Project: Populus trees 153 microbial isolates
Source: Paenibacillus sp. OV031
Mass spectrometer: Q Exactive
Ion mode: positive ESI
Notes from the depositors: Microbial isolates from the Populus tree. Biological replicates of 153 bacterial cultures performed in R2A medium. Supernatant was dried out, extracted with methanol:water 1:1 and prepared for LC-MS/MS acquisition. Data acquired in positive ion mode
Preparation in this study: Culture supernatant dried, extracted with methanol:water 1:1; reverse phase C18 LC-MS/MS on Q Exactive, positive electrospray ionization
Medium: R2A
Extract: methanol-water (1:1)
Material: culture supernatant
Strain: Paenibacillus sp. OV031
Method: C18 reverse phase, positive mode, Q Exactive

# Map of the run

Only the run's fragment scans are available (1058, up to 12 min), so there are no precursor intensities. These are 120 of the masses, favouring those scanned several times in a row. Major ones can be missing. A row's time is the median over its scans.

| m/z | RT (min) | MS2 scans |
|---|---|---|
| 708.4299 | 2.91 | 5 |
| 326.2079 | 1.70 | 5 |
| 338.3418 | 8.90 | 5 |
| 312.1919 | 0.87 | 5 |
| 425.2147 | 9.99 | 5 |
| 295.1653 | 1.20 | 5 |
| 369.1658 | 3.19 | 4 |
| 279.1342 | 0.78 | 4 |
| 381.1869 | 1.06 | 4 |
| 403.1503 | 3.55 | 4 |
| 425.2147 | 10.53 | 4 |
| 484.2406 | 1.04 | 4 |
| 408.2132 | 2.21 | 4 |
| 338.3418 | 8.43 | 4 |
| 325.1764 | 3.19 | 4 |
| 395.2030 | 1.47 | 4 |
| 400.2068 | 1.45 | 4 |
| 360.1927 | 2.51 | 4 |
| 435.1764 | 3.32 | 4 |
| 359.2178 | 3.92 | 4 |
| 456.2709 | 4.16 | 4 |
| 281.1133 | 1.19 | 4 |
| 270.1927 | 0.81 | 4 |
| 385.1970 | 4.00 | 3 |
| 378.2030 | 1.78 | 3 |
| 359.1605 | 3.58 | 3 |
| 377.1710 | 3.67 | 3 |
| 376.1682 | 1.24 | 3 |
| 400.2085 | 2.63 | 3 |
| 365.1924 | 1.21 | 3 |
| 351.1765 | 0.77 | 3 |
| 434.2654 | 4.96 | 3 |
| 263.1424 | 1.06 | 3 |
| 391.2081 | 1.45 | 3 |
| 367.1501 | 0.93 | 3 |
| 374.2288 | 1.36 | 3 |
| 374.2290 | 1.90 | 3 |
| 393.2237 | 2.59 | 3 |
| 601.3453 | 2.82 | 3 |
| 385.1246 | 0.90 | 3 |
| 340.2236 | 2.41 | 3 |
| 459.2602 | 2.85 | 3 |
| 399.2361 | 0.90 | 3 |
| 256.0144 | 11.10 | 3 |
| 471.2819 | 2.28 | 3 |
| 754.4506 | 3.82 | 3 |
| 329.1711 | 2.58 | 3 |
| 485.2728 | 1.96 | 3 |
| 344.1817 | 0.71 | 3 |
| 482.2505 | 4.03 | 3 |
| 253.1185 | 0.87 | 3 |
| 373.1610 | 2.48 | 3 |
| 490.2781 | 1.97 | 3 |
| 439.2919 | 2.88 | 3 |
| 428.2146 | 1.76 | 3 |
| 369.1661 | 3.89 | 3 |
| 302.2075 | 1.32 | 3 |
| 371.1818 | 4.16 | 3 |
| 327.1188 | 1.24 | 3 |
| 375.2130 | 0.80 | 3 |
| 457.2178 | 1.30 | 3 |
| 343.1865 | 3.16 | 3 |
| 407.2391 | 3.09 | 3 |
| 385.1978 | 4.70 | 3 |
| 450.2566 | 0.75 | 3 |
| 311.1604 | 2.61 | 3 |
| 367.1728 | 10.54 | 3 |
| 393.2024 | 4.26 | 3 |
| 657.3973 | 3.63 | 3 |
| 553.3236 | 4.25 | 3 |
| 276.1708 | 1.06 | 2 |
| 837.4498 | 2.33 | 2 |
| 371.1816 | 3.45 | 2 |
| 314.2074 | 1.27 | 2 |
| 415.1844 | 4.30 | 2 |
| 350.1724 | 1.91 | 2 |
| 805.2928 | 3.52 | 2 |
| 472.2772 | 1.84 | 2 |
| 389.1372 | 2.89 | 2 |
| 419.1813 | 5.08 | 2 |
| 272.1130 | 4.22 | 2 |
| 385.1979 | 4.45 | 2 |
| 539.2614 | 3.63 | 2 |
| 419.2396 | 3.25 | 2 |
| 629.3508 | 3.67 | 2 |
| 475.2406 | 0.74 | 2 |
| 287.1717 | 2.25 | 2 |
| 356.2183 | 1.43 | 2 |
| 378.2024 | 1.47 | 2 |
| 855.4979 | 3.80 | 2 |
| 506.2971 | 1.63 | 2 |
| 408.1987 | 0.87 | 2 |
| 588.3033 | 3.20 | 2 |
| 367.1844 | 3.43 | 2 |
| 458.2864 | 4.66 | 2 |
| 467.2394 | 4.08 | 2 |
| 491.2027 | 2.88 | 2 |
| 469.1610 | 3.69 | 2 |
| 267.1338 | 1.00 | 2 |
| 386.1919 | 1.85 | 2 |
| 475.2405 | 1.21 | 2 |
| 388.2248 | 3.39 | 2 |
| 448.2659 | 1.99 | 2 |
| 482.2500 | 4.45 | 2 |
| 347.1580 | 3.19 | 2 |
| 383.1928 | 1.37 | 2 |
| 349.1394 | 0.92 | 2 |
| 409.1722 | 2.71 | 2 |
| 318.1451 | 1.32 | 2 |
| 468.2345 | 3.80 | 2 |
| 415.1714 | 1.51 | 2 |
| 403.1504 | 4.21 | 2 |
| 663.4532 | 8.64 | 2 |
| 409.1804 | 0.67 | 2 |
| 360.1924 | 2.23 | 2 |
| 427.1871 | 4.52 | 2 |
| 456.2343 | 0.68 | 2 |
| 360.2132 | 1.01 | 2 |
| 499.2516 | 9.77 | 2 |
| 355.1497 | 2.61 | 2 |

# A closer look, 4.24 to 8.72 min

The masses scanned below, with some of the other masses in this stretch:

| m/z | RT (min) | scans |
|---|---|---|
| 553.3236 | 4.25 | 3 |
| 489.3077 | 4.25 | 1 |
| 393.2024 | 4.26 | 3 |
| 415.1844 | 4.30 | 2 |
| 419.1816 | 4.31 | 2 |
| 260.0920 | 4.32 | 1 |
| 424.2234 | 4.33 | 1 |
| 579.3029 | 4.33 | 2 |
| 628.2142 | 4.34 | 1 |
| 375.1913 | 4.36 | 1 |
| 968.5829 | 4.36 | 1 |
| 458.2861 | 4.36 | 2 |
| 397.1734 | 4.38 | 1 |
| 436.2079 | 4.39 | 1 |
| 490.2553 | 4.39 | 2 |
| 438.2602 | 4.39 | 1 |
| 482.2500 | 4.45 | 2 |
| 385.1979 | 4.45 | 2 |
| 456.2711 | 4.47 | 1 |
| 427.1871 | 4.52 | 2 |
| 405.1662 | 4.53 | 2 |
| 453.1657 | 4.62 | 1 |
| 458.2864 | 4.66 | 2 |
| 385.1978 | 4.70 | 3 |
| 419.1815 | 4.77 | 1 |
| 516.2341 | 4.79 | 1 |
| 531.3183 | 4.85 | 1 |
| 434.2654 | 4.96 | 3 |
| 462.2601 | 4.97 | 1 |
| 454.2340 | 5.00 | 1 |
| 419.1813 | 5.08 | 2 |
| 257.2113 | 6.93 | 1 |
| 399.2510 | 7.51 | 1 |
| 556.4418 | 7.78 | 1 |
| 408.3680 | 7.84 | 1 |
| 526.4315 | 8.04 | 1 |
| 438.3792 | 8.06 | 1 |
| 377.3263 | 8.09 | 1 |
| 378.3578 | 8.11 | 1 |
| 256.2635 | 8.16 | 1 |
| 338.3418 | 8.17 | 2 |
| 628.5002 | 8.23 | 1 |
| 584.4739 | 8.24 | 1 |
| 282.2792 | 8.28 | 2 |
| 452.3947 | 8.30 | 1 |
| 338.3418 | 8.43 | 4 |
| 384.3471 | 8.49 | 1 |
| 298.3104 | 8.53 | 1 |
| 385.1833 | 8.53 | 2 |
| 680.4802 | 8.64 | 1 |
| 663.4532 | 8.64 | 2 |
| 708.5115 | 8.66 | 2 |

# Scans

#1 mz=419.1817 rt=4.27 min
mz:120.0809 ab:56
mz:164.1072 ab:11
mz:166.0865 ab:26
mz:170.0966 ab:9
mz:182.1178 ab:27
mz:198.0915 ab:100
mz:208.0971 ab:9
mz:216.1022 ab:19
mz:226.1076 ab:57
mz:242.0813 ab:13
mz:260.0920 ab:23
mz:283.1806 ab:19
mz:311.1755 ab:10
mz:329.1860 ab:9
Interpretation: Ion C21H27N2O7+, likely [M+H]+ of C21H26N2O7; structure open. (p = 0.78). Class: Carboxylic acids and derivatives.
Peak formulas, by exact mass: m/z 164.1072 C10H14NO+ | m/z 166.0865 C9H12NO2+ | m/z 170.0966 C12H12N+ | m/z 182.1178 C10H16NO2+ | m/z 198.0915 C13H12NO+ | m/z 208.0971 C11H14NO3+ | m/z 216.1022 C13H14NO2+ | m/z 226.1076 C11H16NO4+ | m/z 242.0813 C14H12NO3+ | m/z 260.0920 C14H14NO4+ | m/z 283.1806 C18H23N2O+ | m/z 311.1755 C19H23N2O2+ | m/z 329.1860 C19H25N2O3+

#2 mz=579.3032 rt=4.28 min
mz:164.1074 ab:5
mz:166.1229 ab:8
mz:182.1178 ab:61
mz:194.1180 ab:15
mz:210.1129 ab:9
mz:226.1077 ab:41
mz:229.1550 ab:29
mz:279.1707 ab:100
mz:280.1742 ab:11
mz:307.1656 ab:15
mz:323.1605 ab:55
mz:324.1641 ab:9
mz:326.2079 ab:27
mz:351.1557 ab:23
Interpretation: Ion C28H43N4O9+, likely [M+H]+ of C28H42N4O9; structure open. (p = 0.91).
Peak formulas, by exact mass: m/z 164.1074 C10H14NO+ | m/z 166.1229 C10H16NO+ | m/z 182.1178 C10H16NO2+ | m/z 194.1180 C11H16NO2+ | m/z 210.1129 C11H16NO3+ | m/z 226.1077 C11H16NO4+ | m/z 229.1550 C11H21N2O3+ | m/z 279.1707 C15H23N2O3+ | m/z 307.1656 C16H23N2O4+ | m/z 323.1605 C16H23N2O5+ | m/z 326.2079 C16H28N3O4+ | m/z 351.1557 C17H23N2O6+

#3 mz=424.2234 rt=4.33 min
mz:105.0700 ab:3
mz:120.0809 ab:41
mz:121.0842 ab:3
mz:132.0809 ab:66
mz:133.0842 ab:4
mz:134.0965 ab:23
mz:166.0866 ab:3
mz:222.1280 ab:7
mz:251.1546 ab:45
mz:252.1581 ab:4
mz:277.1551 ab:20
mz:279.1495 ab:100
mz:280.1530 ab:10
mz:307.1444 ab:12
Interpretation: Ion C24H30N3O4+, likely [M+H]+ of C24H29N3O4; structure open. (p = 0.85). Class: Carboxylic acids and derivatives.
Peak formulas, by exact mass: m/z 132.0809 C9H10N+ | m/z 134.0965 C9H12N+ | m/z 222.1280 C16H16N+ | m/z 251.1546 C17H19N2+ | m/z 277.1551 C15H21N2O3+ | m/z 279.1495 C18H19N2O+ | m/z 307.1444 C19H19N2O2+

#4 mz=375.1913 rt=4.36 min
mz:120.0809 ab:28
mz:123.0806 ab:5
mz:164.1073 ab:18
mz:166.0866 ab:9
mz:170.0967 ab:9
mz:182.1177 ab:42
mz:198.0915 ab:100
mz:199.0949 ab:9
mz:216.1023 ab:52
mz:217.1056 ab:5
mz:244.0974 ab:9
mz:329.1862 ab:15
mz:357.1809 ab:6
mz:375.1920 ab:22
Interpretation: Ion formula C20H27N2O5+; adduct and structure open. (p = 1.00).
Peak formulas, by exact mass: m/z 123.0806 C8H11O+ | m/z 164.1073 C10H14NO+ | m/z 166.0866 C9H12NO2+ | m/z 170.0967 C12H12N+ | m/z 182.1177 C10H16NO2+ | m/z 198.0915 C13H12NO+ | m/z 216.1023 C13H14NO2+ | m/z 244.0974 C14H14NO3+ | m/z 329.1862 C19H25N2O3+ | m/z 357.1809 C20H25N2O4+ | m/z 375.1920 C20H27N2O5+ precursor

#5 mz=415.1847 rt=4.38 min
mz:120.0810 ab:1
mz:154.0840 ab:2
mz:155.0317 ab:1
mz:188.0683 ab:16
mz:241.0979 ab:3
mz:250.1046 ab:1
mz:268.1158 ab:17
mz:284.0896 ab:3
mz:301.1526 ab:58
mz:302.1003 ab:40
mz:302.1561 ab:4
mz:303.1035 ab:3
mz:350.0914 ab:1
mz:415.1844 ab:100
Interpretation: Ion C20H28N2NaO6+, likely [M+Na]+ of C20H28N2O6; structure open. (p = 1.00). Class: Carboxylic acids and derivatives.
Chance of each structure for C20H28N2O6 [M+Na]+: CC(C)CC(NC(=O)C(Cc1ccccc1)NC(=O)CCCC(=O)O)C(=O)O (in silico) (9%) | CC(C)CC(NC(=O)CCCC(=O)O)C(=O)NC(Cc1ccccc1)C(=O)O (in silico) (5%) | not listed (86%)
Peak formulas, by exact mass: m/z 188.0683 C9H11NNaO2+ | m/z 241.0979 C14H13N2O2+ | m/z 268.1158 C11H19NNaO5+ | m/z 284.0896 C14H15NNaO4+ | m/z 301.1526 C15H22N2NaO3+ | m/z 302.1003 C14H17NNaO5+ | m/z 415.1844 C20H28N2NaO6+ precursor

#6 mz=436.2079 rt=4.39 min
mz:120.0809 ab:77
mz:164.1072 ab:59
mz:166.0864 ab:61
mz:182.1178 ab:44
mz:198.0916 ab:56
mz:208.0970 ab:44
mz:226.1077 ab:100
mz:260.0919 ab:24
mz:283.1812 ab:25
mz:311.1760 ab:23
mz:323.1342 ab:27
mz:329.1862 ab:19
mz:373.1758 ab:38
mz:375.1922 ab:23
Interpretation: Appears at about the same time as scan 1, and the two masses fit one molecule, C21H26N2O7, as [M+H]+ there and [M+NH4]+ here. So this ion is probably C21H30N3O7+.
Peak formulas, by exact mass: m/z 164.1072 C10H14NO+ | m/z 166.0864 C9H12NO2+ | m/z 182.1178 C10H16NO2+ | m/z 198.0916 C13H12NO+ | m/z 208.0970 C11H14NO3+ | m/z 226.1077 C11H16NO4+ | m/z 260.0919 C14H14NO4+ | m/z 283.1812 C18H23N2O+ | m/z 311.1760 C19H23N2O2+ | m/z 329.1862 C19H25N2O3+ | m/z 373.1758 C20H25N2O5+ | m/z 375.1922 C20H27N2O5+

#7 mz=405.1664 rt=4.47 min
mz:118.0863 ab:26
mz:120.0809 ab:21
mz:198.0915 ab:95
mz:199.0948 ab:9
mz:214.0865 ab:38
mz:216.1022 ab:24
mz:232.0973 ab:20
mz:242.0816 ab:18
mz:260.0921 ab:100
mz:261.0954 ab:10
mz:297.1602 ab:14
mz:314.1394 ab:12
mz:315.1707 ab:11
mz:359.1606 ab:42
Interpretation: Ion C20H25N2O7+, likely [M+H]+ of C20H24N2O7; structure open. (p = 0.97). Class: Carboxylic acids and derivatives.
Peak formulas, by exact mass: m/z 118.0863 C5H12NO2+ | m/z 198.0915 C13H12NO+ | m/z 214.0865 C13H12NO2+ | m/z 216.1022 C13H14NO2+ | m/z 232.0973 C13H14NO3+ | m/z 242.0816 C14H12NO3+ | m/z 260.0921 C14H14NO4+ | m/z 297.1602 C18H21N2O2+ | m/z 314.1394 C18H20NO4+ | m/z 315.1707 C18H23N2O3+ | m/z 359.1606 C19H23N2O5+

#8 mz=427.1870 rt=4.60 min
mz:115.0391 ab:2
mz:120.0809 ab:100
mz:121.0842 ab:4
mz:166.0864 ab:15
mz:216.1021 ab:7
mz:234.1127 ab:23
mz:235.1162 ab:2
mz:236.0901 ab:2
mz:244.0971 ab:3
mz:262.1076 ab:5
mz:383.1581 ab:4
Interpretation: Ion C23H27N2O6+, likely [M+H]+ of C23H26N2O6; structure open. (p = 0.99). Class: Carboxylic acids and derivatives.
Peak formulas, by exact mass: m/z 166.0864 C9H12NO2+ | m/z 216.1021 C13H14NO2+ | m/z 234.1127 C13H16NO3+ | m/z 262.1076 C14H16NO4+

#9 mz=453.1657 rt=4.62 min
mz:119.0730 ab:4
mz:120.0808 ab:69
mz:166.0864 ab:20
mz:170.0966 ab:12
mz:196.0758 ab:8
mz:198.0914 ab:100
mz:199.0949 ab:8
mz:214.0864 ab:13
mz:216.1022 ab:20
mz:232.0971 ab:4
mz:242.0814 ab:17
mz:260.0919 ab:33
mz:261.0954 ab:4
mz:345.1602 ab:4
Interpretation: Ion C24H25N2O7+, likely [M+H]+ of C24H24N2O7; structure open. (p = 0.95). Class: Carboxylic acids and derivatives.
Peak formulas, by exact mass: m/z 166.0864 C9H12NO2+ | m/z 170.0966 C12H12N+ | m/z 196.0758 C13H10NO+ | m/z 198.0914 C13H12NO+ | m/z 214.0864 C13H12NO2+ | m/z 216.1022 C13H14NO2+ | m/z 242.0814 C14H12NO3+ | m/z 260.0919 C14H14NO4+ | m/z 345.1602 C22H21N2O2+

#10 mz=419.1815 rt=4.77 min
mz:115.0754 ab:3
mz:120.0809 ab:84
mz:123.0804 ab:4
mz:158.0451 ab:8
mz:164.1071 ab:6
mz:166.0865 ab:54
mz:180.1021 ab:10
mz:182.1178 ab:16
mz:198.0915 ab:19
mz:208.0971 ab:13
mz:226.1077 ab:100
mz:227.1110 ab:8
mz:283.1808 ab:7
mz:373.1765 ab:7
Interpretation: Ion C21H27N2O7+, likely [M+H]+ of C21H26N2O7; structure open. (p = 0.85). Class: Carboxylic acids and derivatives.
Peak formulas, by exact mass: m/z 158.0451 C6H8NO4+ | m/z 164.1071 C10H14NO+ | m/z 166.0865 C9H12NO2+ | m/z 180.1021 C10H14NO2+ | m/z 182.1178 C10H16NO2+ | m/z 198.0915 C13H12NO+ | m/z 208.0971 C11H14NO3+ | m/z 226.1077 C11H16NO4+ | m/z 283.1808 C18H23N2O+ | m/z 373.1765 C20H25N2O5+

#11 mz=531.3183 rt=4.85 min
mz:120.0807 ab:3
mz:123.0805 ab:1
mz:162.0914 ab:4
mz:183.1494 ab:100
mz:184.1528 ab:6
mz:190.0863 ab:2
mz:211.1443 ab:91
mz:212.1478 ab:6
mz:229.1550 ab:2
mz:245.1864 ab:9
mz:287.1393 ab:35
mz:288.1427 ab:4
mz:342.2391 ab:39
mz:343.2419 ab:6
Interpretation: Ion C28H43N4O6+, likely [M+H]+ of C28H42N4O6; structure open. (p = 0.99).
Peak formulas, by exact mass: m/z 162.0914 C10H12NO+ | m/z 183.1494 C10H19N2O+ | m/z 211.1443 C11H19N2O2+ | m/z 245.1864 C12H25N2O3+ | m/z 287.1393 C16H19N2O3+ | m/z 342.2391 C17H32N3O4+

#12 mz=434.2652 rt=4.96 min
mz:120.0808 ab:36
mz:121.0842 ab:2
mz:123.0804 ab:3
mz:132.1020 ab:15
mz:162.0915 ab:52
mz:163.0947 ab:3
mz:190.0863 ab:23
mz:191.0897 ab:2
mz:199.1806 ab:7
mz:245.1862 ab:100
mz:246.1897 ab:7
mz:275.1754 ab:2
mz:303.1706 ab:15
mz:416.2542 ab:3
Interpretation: Ion C23H36N3O5+, likely [M+H]+ of C23H35N3O5; structure open. (p = 1.00). Class: Polypeptides.
Peak formulas, by exact mass: m/z 132.1020 C6H14NO2+ | m/z 162.0915 C10H12NO+ | m/z 190.0863 C11H12NO2+ | m/z 199.1806 C11H23N2O+ | m/z 245.1862 C12H25N2O3+ | m/z 303.1706 C17H23N2O3+

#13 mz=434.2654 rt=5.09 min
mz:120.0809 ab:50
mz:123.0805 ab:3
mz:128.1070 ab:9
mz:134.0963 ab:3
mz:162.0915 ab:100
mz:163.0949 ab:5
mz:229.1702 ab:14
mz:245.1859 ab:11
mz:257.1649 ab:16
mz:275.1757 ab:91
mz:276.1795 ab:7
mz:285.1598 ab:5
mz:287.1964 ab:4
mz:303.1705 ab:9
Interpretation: Ion C23H36N3O5+, likely [M+H]+ of C23H35N3O5; structure open. (p = 0.99).
Peak formulas, by exact mass: m/z 128.1070 C7H14NO+ | m/z 162.0915 C10H12NO+ | m/z 229.1702 C15H21N2+ | m/z 245.1859 C12H25N2O3+ | m/z 257.1649 C16H21N2O+ | m/z 275.1757 C16H23N2O2+ | m/z 285.1598 C17H21N2O2+ | m/z 303.1705 C17H23N2O3+

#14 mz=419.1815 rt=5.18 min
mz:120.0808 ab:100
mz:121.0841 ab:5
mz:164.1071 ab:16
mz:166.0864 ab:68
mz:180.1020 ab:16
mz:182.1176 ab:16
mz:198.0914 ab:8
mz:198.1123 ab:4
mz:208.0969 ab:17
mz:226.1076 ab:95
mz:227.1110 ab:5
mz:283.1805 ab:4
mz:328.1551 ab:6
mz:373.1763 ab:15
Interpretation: Ion C21H27N2O7+, likely [M+H]+ of C21H26N2O7; structure open. (p = 0.86). Class: Carboxylic acids and derivatives.
Peak formulas, by exact mass: m/z 164.1071 C10H14NO+ | m/z 166.0864 C9H12NO2+ | m/z 180.1020 C10H14NO2+ | m/z 182.1176 C10H16NO2+ | m/z 198.0914 C13H12NO+ | m/z 208.0969 C11H14NO3+ | m/z 226.1076 C11H16NO4+ | m/z 283.1805 C18H23N2O+ | m/z 328.1551 C19H22NO4+ | m/z 373.1763 C20H25N2O5+

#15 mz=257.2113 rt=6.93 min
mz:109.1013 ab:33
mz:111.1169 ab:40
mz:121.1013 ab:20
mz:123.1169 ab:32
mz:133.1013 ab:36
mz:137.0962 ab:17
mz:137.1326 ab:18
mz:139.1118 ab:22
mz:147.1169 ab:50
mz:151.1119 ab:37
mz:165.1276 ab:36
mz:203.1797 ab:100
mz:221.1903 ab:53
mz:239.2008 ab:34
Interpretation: Ion C15H29O3+, likely [M+H]+ of C15H28O3; structure open. (p = 0.90).
Peak formulas, by exact mass: m/z 109.1013 C8H13+ | m/z 111.1169 C8H15+ | m/z 121.1013 C9H13+ | m/z 123.1169 C9H15+ | m/z 133.1013 C10H13+ | m/z 137.0962 C9H13O+ | m/z 137.1326 C10H17+ | m/z 139.1118 C9H15O+ | m/z 203.1797 C15H23+ | m/z 221.1903 C15H25O+ | m/z 239.2008 C15H27O2+

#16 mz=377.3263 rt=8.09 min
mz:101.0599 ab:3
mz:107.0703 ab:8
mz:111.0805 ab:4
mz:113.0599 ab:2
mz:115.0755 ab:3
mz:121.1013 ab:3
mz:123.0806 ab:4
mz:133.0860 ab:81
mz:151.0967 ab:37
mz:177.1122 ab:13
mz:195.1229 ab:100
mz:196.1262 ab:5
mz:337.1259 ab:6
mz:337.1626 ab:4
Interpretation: Ion C21H45O5+, likely [M+H]+ of C21H44O5; structure open. (p = 0.96). Class: Organooxygen compounds.
Chance of each structure for C21H44O5 [M+H]+: 2-[2-[2-(2-tridecoxyethoxy)ethoxy]ethoxy]ethanol, CCCCCCCCCCCCCOCCOCCOCCOCCO (45%) | 2-[2-[2-[2-(11-methyldodecoxy)ethoxy]ethoxy]ethoxy]ethanol, CC(C)CCCCCCCCCCOCCOCCOCCOCCO (6%) | not listed (49%)
Peak formulas, by exact mass: m/z 107.0703 C4H11O3+ | m/z 111.0805 C7H11O+ | m/z 123.0806 C8H11O+ | m/z 151.0967 C6H15O4+ | m/z 195.1229 C8H19O5+

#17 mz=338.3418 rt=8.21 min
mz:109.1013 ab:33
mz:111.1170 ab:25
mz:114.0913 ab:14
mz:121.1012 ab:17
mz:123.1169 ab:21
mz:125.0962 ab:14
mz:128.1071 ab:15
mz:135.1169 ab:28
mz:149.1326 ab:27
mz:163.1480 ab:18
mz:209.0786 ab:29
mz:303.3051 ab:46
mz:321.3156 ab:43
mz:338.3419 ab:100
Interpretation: Tentative: FA 22:1 amide (C22H43NO, [M+H]+). The chain is known only by its carbons and double bonds. Class: fatty acid amide.
Peak formulas, by exact mass: m/z 109.1013 C8H13+ | m/z 111.1170 C8H15+ | m/z 114.0913 C6H12NO+ | m/z 121.1012 C9H13+ | m/z 123.1169 C9H15+ | m/z 125.0962 C8H13O+ | m/z 128.1071 C7H14NO+ | m/z 135.1169 C10H15+ | m/z 149.1326 C11H17+ | m/z 163.1480 C12H19+ | m/z 303.3051 C22H39+ | m/z 321.3156 C22H41O+ | m/z 338.3419 C22H44NO+ precursor

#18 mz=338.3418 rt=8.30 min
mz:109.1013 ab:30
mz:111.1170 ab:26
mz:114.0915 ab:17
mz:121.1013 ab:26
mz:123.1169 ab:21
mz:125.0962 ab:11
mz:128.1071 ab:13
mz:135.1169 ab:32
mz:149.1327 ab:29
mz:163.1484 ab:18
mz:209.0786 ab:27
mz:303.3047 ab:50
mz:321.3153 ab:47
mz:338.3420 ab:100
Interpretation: [M+H]+ of C22H43NO. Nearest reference: FA 22:1 amide; the fit is partial. (fatty acid amide).
Peak formulas, by exact mass: m/z 109.1013 C8H13+ | m/z 111.1170 C8H15+ | m/z 114.0915 C6H12NO+ | m/z 121.1013 C9H13+ | m/z 123.1169 C9H15+ | m/z 128.1071 C7H14NO+ | m/z 135.1169 C10H15+ | m/z 149.1327 C11H17+ | m/z 163.1484 C12H19+ | m/z 303.3047 C22H39+ | m/z 321.3153 C22H41O+ | m/z 338.3420 C22H44NO+ precursor

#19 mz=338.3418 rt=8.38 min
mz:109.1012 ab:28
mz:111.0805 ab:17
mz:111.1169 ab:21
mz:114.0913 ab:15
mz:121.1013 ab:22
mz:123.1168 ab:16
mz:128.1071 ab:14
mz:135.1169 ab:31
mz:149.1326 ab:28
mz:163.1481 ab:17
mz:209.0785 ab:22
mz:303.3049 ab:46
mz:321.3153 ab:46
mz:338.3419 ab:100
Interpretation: Level 3: C22H43NO | [M+H]+ | FA 22:1 amide or isomer. Class: fatty acid amide.
Peak formulas, by exact mass: m/z 109.1012 C8H13+ | m/z 111.1169 C8H15+ | m/z 114.0913 C6H12NO+ | m/z 121.1013 C9H13+ | m/z 123.1168 C9H15+ | m/z 128.1071 C7H14NO+ | m/z 135.1169 C10H15+ | m/z 149.1326 C11H17+ | m/z 163.1481 C12H19+ | m/z 303.3049 C22H39+ | m/z 321.3153 C22H41O+ | m/z 338.3419 C22H44NO+ precursor

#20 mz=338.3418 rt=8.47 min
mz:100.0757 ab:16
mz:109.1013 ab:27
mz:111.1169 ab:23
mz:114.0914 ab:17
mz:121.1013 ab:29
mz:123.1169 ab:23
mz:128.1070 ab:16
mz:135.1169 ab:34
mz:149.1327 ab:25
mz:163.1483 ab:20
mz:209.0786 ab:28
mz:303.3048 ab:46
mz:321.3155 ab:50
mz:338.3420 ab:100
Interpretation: Level 3: C22H43NO | [M+H]+ | FA 22:1 amide or isomer. Belongs to fatty acid amide.
Peak formulas, by exact mass: m/z 109.1013 C8H13+ | m/z 111.1169 C8H15+ | m/z 114.0914 C6H12NO+ | m/z 121.1013 C9H13+ | m/z 123.1169 C9H15+ | m/z 128.1070 C7H14NO+ | m/z 135.1169 C10H15+ | m/z 149.1327 C11H17+ | m/z 163.1483 C12H19+ | m/z 303.3048 C22H39+ | m/z 321.3155 C22H41O+ | m/z 338.3420 C22H44NO+ precursor

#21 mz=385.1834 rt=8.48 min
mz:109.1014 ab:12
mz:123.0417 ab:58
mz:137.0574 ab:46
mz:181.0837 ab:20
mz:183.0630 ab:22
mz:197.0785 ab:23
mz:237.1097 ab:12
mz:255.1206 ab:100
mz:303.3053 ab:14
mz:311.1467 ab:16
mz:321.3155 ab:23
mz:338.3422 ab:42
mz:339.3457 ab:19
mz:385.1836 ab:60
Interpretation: Ion C17H30NaO8+, likely [M+Na]+ of C17H30O8; structure open. (p = 0.91).
Peak formulas, by exact mass: m/z 109.1014 C8H13+ | m/z 123.0417 C5H8NaO2+ | m/z 137.0574 C6H10NaO2+ | m/z 181.0837 C8H14NaO3+ | m/z 183.0630 C7H12NaO4+ | m/z 197.0785 C8H14NaO4+ | m/z 237.1097 C11H18NaO4+ | m/z 255.1206 C11H20NaO5+ | m/z 311.1467 C14H24NaO6+ | m/z 385.1836 C17H30NaO8+ precursor

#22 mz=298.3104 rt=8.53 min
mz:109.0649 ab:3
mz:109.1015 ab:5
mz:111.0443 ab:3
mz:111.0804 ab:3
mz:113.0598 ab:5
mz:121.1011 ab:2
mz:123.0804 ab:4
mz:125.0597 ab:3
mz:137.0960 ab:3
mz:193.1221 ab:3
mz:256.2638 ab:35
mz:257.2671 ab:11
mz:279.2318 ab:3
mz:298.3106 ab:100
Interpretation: Ion formula C19H40NO+; adduct and structure open. (p = 0.94).
Chance of each structure for C19H39NO [M+H]+: Hexadecanoic acid propylamide, CCCCCCCCCCCCCCCC(=O)NCCC (17%) | Palmitoylisopropylamide, CCCCCCCCCCCCCCCC(=O)NC(C)C (7%) | not listed (76%)
Peak formulas, by exact mass: m/z 109.1015 C8H13+ | m/z 111.0804 C7H11O+ | m/z 121.1011 C9H13+ | m/z 256.2638 C16H34NO+ | m/z 298.3106 C19H40NO+ precursor

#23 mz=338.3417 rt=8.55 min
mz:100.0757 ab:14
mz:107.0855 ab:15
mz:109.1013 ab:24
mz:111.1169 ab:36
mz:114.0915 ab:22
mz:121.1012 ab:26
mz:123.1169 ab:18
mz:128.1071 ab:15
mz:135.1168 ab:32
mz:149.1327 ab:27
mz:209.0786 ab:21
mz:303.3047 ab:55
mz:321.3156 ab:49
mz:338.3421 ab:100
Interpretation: C22H43NO, [M+H]+: FA 22:1 amide or an isomer (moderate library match). Double-bond position and branching are not determined. Compound class: fatty acid amide.
Peak formulas, by exact mass: m/z 109.1013 C8H13+ | m/z 111.1169 C8H15+ | m/z 114.0915 C6H12NO+ | m/z 121.1012 C9H13+ | m/z 123.1169 C9H15+ | m/z 128.1071 C7H14NO+ | m/z 135.1168 C10H15+ | m/z 149.1327 C11H17+ | m/z 303.3047 C22H39+ | m/z 321.3156 C22H41O+ | m/z 338.3421 C22H44NO+ precursor

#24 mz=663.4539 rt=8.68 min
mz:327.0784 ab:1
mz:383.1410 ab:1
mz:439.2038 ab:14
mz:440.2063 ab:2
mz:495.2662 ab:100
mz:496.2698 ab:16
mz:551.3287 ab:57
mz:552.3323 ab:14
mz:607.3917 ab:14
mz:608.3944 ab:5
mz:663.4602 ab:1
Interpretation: Level 2: Tris(2,4-di-tert-butylphenyl)phosphate | C42H63O4P | [M+H]+ | CC(C)(C)c1ccc(OP(=O)(Oc2ccc(C(C)(C)C)cc2C(C)(C)C)Oc2ccc(C(C)(C)C)cc2C(C)(C)C)c(C(C)(C)C)c1. Belongs to Organic phosphoric acids and derivatives.
Peak formulas, by exact mass: m/z 383.1410 C22H24O4P+ | m/z 439.2038 C26H32O4P+ | m/z 495.2662 C30H40O4P+ | m/z 551.3287 C34H48O4P+ | m/z 607.3917 C38H56O4P+ | m/z 663.4602 C42H64O4P+ precursor

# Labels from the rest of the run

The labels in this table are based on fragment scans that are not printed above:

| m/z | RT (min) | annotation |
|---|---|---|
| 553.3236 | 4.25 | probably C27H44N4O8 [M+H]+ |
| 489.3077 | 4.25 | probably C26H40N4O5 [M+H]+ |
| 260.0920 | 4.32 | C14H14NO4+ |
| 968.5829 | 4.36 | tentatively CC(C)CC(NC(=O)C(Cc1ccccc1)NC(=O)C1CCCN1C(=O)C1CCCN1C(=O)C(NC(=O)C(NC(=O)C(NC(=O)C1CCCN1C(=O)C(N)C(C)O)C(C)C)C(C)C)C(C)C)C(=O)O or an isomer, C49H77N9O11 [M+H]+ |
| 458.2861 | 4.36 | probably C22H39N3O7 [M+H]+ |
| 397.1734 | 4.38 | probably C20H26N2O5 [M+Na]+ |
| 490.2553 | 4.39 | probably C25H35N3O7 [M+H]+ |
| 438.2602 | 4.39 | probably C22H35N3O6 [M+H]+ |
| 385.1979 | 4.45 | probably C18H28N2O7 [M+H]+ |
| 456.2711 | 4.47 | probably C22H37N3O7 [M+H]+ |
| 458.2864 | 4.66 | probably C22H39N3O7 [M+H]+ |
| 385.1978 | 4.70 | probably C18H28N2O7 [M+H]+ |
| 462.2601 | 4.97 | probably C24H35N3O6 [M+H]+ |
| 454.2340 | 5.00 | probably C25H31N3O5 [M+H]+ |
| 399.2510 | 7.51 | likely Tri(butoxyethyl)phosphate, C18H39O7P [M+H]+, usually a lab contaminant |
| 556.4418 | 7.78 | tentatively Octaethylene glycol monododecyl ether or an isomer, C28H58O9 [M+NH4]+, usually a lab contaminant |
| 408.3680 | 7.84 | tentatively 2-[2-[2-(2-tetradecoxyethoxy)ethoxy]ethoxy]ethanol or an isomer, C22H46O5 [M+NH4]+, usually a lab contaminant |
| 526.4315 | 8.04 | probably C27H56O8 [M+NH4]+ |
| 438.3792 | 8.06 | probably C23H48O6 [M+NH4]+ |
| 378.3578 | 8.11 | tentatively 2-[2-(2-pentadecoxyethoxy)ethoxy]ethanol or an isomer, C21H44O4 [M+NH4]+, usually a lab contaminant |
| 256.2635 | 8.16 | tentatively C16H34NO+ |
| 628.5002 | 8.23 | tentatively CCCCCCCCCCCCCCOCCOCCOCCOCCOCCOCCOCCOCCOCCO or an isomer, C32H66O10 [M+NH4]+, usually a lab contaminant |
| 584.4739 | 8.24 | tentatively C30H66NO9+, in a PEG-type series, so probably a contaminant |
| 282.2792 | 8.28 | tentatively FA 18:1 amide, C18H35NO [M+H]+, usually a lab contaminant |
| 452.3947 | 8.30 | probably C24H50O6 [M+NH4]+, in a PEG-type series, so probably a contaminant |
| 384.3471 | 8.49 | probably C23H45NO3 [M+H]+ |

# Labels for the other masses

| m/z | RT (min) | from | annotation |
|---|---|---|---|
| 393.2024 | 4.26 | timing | probably [M+H]+ of the molecule that gives 415.1844 (C20H28N2O6) |
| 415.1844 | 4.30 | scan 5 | probably C20H28N2O6 [M+Na]+ |
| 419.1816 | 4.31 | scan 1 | probably C21H26N2O7 [M+H]+ |
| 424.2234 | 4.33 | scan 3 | probably C24H29N3O4 [M+H]+ |
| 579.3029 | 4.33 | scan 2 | probably C28H42N4O9 [M+H]+ |
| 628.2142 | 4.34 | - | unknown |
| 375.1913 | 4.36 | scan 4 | C20H27N2O5+ |
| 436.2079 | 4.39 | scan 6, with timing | probably [M+NH4]+ of the molecule that gives 419.1816 (C21H26N2O7) |
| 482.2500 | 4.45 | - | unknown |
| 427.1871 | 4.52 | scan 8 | probably C23H26N2O6 [M+H]+ |
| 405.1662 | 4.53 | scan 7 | probably C20H24N2O7 [M+H]+ |
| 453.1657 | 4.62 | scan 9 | probably C24H24N2O7 [M+H]+ |
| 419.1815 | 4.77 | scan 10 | probably C21H26N2O7 [M+H]+ |
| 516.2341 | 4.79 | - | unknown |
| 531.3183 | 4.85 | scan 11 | probably C28H42N4O6 [M+H]+ |
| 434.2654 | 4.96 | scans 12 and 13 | probably C23H35N3O5 [M+H]+ |
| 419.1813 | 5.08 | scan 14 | probably C21H26N2O7 [M+H]+ |
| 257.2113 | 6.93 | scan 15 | probably C15H28O3 [M+H]+ |
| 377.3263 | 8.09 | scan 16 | probably C21H44O5 [M+H]+ |
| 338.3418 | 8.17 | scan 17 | tentatively FA 22:1 amide or an isomer, C22H43NO [M+H]+, usually a lab contaminant |
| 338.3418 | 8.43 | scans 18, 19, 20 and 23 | tentatively FA 22:1 amide or an isomer, C22H43NO [M+H]+, usually a lab contaminant |
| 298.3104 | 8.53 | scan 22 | C19H40NO+ |
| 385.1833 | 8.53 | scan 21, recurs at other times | probably C17H30O8 [M+Na]+ (perhaps background, or a peak's tail) |
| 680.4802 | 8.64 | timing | probably [M+NH4]+ of the molecule that gives 663.4532 (putatively Tris(2,4-di-tert-butylphenyl)phosphate), usually a lab contaminant |
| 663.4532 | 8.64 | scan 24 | putatively Tris(2,4-di-tert-butylphenyl)phosphate, C42H63O4P [M+H]+, usually a lab contaminant |
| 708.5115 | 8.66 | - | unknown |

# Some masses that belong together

- At 4.30 min, 2 masses probably come from one molecule, C20H28N2O6: 415.1844 [M+Na]+ and 393.2024 [M+H]+.
- At 4.31 min, 2 masses probably come from one molecule, C21H26N2O7: 419.1816 [M+H]+ and 436.2079 [M+NH4]+.
- At 8.64 min, 2 masses probably come from one molecule, putatively Tris(2,4-di-tert-butylphenyl)phosphate (C42H63O4P), usually a lab contaminant: 663.4532 [M+H]+ and 680.4802 [M+NH4]+.